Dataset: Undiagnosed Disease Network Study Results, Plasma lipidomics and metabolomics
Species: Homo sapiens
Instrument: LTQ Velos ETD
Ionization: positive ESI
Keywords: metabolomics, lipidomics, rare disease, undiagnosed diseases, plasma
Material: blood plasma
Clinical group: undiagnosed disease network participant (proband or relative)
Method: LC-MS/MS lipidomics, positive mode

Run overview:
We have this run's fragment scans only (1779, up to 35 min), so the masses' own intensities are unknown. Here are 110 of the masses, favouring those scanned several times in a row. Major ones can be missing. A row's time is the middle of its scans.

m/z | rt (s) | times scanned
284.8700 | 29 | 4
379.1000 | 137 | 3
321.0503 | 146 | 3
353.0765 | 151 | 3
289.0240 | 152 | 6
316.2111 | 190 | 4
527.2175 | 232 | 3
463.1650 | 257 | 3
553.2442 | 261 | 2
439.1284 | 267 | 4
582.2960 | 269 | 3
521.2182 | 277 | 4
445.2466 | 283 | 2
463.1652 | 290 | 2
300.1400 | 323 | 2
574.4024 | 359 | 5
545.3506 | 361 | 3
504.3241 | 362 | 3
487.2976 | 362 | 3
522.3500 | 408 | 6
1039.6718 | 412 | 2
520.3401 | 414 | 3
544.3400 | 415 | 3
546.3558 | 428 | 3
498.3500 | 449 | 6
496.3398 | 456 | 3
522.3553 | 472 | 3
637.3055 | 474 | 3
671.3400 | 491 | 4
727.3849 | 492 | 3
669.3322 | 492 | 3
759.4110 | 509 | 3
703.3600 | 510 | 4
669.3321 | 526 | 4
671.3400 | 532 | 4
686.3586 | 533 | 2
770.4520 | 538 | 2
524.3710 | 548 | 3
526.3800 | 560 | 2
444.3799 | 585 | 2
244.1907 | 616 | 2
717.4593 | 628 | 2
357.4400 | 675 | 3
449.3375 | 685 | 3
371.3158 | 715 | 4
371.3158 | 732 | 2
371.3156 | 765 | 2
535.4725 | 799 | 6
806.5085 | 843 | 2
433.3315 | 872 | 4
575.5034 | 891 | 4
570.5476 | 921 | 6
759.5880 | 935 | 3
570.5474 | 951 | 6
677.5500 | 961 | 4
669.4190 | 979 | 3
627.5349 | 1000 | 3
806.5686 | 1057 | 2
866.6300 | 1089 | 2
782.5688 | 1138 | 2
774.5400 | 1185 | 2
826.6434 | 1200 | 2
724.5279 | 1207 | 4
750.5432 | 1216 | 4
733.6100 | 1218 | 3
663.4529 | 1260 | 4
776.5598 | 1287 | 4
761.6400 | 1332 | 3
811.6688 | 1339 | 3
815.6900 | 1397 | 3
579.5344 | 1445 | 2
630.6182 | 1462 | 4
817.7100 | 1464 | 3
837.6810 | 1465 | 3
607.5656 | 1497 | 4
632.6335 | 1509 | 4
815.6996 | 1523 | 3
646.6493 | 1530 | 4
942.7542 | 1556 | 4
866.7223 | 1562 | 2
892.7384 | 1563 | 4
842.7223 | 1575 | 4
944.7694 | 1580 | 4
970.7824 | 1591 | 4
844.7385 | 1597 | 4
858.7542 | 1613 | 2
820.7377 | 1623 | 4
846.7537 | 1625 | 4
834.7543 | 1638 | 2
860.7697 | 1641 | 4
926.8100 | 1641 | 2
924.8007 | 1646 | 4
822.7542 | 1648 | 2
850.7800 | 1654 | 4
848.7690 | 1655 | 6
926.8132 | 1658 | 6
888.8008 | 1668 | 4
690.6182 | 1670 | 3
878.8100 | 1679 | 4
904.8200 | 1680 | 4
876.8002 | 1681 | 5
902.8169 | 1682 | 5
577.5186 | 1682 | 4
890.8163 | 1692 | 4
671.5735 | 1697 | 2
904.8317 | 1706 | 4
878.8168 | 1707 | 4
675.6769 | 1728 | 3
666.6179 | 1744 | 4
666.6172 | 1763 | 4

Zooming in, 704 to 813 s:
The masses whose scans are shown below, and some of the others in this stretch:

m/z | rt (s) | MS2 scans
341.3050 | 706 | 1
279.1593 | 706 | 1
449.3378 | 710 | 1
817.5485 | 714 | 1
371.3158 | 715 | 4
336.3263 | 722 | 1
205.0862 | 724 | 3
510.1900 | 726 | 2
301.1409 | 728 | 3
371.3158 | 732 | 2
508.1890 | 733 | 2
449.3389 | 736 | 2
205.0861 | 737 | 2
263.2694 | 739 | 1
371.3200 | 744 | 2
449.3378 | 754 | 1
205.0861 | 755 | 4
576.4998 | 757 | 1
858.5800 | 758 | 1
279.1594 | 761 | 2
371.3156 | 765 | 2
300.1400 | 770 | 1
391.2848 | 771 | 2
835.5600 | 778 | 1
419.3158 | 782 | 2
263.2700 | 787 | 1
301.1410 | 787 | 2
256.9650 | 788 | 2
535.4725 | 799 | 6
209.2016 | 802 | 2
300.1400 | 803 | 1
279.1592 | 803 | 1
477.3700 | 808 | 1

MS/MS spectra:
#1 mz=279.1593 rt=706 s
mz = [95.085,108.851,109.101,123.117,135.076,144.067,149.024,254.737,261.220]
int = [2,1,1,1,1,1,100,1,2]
Tentatively Dibutyl phthalate, CCCCOC(=O)c1ccccc1C(=O)OCCCC or a related isomer (C16H22O4, [M+H]+).
Fragment ions: m/z 149.024 C8H5O3+

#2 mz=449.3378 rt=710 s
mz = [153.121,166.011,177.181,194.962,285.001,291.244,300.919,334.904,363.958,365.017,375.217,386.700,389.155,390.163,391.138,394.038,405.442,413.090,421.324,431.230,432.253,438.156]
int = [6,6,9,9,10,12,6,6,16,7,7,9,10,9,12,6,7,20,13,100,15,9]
Ion formula probably C26H45N2O4+. A better scan would help confirm this. Some main peaks are unassigned, so the spectrum may be mixed.

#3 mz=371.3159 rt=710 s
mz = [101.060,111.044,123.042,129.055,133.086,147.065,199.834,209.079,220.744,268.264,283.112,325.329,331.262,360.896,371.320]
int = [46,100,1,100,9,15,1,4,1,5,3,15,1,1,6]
[M+H]+ of C22H42O4; best candidate, uncertain: Di(2-ethylhexyl) adipate, CCCCC(CC)COC(=O)CCCCC(=O)OCC(CC)CCCC.
Fragment ions: m/z 371.320 precursor; m/z 147.065 C6H11O4+; m/z 129.055 C6H9O3+; m/z 111.044 C6H7O2+; m/z 101.060 C5H9O2+
Possible structures for C22H42O4 [M+H]+ (probability): 0.67 Di(2-ethylhexyl) adipate, CCCCC(CC)COC(=O)CCCCC(=O)OCC(CC)CCCC; 0.11 Dioctyl adipate, CCCCCCCCOC(=O)CCCCC(=O)OCCCCCCCC; 0.22 something else

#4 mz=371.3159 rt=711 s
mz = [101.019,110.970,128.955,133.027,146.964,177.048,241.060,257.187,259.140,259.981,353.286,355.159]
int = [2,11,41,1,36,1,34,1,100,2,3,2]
The ion is C22H43O4+. A better scan would help confirm this. Some main peaks are unassigned, so the spectrum may be mixed.

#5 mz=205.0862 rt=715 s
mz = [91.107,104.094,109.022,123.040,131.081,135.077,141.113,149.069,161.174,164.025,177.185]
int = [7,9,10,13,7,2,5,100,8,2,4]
Ion formula probably C12H13O3+. A better scan would help confirm this. Some main peaks are unassigned, so the spectrum may be mixed.

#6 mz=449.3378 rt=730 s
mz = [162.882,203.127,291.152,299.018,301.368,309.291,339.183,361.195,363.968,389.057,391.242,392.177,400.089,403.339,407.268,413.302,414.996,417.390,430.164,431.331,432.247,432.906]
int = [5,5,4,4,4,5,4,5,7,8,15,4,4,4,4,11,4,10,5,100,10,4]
Ion formula probably C26H45N2O4+.

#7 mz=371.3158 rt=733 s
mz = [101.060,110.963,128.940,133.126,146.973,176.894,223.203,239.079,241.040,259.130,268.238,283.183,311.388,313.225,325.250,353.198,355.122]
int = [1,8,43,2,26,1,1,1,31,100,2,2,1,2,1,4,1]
The ion is C22H43O4+. A better scan would help confirm this. Some main peaks are unassigned, so the spectrum may be mixed.

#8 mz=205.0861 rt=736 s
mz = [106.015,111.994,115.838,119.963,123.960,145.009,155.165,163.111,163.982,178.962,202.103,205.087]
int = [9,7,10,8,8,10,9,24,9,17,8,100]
Ion formula probably C12H13O3+. A better scan would help confirm this.

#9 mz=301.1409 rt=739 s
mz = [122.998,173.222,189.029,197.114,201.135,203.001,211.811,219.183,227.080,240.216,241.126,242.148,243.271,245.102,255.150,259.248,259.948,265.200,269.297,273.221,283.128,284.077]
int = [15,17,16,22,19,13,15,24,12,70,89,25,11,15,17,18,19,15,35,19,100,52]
The ion is C16H22NaO4+. This ion alone may not settle the call. Some main peaks are unassigned, so the spectrum may be mixed.

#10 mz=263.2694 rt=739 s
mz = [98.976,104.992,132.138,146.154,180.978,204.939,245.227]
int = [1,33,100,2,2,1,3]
Ion formula probably C14H35N2O2+. A better scan would help confirm this.
Fragment ions: m/z 132.138 C7H18NO+

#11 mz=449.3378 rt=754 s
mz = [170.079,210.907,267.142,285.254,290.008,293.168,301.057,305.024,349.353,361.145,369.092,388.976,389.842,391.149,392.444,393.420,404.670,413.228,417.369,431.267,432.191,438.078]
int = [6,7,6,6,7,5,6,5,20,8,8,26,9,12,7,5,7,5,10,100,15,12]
Ion formula probably C26H45N2O4+. A better scan would help confirm this. Some main peaks are unassigned, so the spectrum may be mixed.

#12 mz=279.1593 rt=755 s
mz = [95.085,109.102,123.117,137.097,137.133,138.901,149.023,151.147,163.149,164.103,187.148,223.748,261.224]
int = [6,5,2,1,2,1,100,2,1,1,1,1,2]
Tentatively Dibutyl phthalate, CCCCOC(=O)c1ccccc1C(=O)OCCCC or a related isomer (C16H22O4, [M+H]+).
Fragment ions: m/z 149.023 C8H5O3+; m/z 109.102 C8H13+; m/z 95.085 C7H11+

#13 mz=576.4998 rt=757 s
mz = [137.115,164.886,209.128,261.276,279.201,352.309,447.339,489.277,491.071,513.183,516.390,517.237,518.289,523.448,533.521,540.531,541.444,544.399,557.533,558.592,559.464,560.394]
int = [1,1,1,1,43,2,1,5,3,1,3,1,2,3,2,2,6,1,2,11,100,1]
Ion formula probably C36H66NO4+. A better scan would help confirm this.

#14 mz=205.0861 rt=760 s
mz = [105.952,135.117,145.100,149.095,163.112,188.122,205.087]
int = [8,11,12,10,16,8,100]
Ion formula probably C12H13O3+. A better scan would help confirm this.

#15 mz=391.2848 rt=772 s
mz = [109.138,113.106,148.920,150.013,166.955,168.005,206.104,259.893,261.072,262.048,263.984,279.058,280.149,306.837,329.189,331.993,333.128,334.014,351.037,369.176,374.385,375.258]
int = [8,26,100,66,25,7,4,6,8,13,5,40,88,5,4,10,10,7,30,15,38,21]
Ion formula probably C24H39O4+. A better scan would help confirm this. Some main peaks are unassigned, so the spectrum may be mixed.

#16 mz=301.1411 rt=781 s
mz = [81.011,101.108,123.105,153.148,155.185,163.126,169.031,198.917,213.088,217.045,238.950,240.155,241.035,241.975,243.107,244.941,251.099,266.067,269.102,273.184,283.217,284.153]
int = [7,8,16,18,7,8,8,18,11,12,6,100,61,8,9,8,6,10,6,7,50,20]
Ion formula probably C16H22NaO4+. Some main peaks are unassigned, so the spectrum may be mixed.

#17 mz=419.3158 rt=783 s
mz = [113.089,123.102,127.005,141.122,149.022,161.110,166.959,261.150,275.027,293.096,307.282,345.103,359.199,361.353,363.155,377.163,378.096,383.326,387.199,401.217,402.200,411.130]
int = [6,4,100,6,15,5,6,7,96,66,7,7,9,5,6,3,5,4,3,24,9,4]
The ion is C26H43O4+. A better scan would help confirm this. Some main peaks are unassigned, so the spectrum may be mixed.

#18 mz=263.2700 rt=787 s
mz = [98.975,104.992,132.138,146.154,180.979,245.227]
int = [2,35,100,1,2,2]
Ion formula probably C14H35N2O2+. A better scan would help confirm this.
Fragment ions: m/z 132.138 C7H18NO+

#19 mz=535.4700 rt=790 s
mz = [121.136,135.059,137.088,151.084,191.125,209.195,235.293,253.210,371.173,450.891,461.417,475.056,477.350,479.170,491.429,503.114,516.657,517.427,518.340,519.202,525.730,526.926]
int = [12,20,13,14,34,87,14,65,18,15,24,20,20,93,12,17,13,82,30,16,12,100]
The ion is C34H63O4+. A better scan would help confirm this. Some main peaks are unassigned, so the spectrum may be mixed.

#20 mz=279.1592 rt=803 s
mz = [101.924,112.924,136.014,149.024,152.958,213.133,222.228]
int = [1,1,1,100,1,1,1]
C16H23O4+; most likely C16H22O4 as [M+H]+. No structure assigned.
Fragment ions: m/z 149.024 C8H5O3+
Possible structures for C16H22O4 [M+H]+ (probability): 0.29 Dibutyl phthalate, CCCCOC(=O)c1ccccc1C(=O)OCCCC; 0.07 Diisobutyl phthalate, CC(C)COC(=O)c1ccccc1C(=O)OCC(C)C; 0.07 Octyl hydrogen phthalate, CCCCCCCCOC(=O)c1ccccc1C(=O)O; 0.57 something else

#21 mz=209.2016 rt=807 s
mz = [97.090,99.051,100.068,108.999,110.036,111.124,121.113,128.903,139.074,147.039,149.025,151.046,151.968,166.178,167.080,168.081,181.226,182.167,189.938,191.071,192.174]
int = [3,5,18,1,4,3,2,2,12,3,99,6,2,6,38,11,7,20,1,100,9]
Ion formula probably C13H25N2+. A better scan would help confirm this. Some main peaks are unassigned, so the spectrum may be mixed.

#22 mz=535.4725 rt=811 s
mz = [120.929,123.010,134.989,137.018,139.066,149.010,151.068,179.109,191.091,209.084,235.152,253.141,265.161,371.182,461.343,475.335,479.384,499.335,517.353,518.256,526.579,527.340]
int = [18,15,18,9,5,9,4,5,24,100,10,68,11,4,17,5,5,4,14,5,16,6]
The ion is C34H63O4+. A better scan would help confirm this. Some main peaks are unassigned, so the spectrum may be mixed.

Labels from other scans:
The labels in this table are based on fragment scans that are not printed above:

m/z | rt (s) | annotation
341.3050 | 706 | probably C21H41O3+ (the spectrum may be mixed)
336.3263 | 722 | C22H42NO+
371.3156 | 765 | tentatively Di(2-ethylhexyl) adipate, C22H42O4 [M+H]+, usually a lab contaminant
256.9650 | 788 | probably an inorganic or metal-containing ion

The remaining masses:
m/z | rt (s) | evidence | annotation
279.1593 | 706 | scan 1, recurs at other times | tentatively Dibutyl phthalate or an isomer, C16H22O4 [M+H]+, usually a lab contaminant (perhaps background, or a peak's tail)
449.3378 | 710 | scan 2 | tentatively C26H45N2O4+ (the spectrum may be mixed)
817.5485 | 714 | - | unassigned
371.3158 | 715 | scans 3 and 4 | tentatively Di(2-ethylhexyl) adipate, C22H42O4 [M+H]+, usually a lab contaminant
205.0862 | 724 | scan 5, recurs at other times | tentatively C12H13O3+ (the spectrum may be mixed) (perhaps background, or a peak's tail)
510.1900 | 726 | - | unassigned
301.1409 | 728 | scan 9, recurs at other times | probably C16H22NaO4+ (the spectrum may be mixed) (perhaps background, or a peak's tail)
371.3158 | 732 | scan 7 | probably C22H43O4+ (the spectrum may be mixed)
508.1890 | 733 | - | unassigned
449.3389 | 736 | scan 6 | tentatively C26H45N2O4+
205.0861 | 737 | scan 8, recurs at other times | tentatively C12H13O3+ (perhaps background, or a peak's tail)
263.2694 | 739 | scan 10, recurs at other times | tentatively C14H35N2O2+ (perhaps background, or a peak's tail)
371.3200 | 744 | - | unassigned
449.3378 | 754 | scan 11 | tentatively C26H45N2O4+ (the spectrum may be mixed)
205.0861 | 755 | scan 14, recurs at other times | tentatively C12H13O3+ (perhaps background, or a peak's tail)
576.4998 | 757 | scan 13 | tentatively C36H66NO4+
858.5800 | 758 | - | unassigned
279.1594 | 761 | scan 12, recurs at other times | tentatively Dibutyl phthalate or an isomer, C16H22O4 [M+H]+, usually a lab contaminant (perhaps background, or a peak's tail)
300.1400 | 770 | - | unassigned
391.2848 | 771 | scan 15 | tentatively C24H39O4+ (the spectrum may be mixed)
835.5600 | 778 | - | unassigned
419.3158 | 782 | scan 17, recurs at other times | probably C26H43O4+ (the spectrum may be mixed) (perhaps background, or a peak's tail)
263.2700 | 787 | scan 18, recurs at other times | tentatively C14H35N2O2+ (perhaps background, or a peak's tail)
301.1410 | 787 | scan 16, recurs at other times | tentatively C16H22NaO4+ (the spectrum may be mixed) (perhaps background, or a peak's tail)
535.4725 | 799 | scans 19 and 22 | probably C34H63O4+ (the spectrum may be mixed)
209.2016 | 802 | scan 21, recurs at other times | tentatively C13H25N2+ (the spectrum may be mixed) (perhaps background, or a peak's tail)
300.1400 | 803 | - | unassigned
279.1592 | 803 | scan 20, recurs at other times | probably C16H22O4 [M+H]+ (perhaps background, or a peak's tail)
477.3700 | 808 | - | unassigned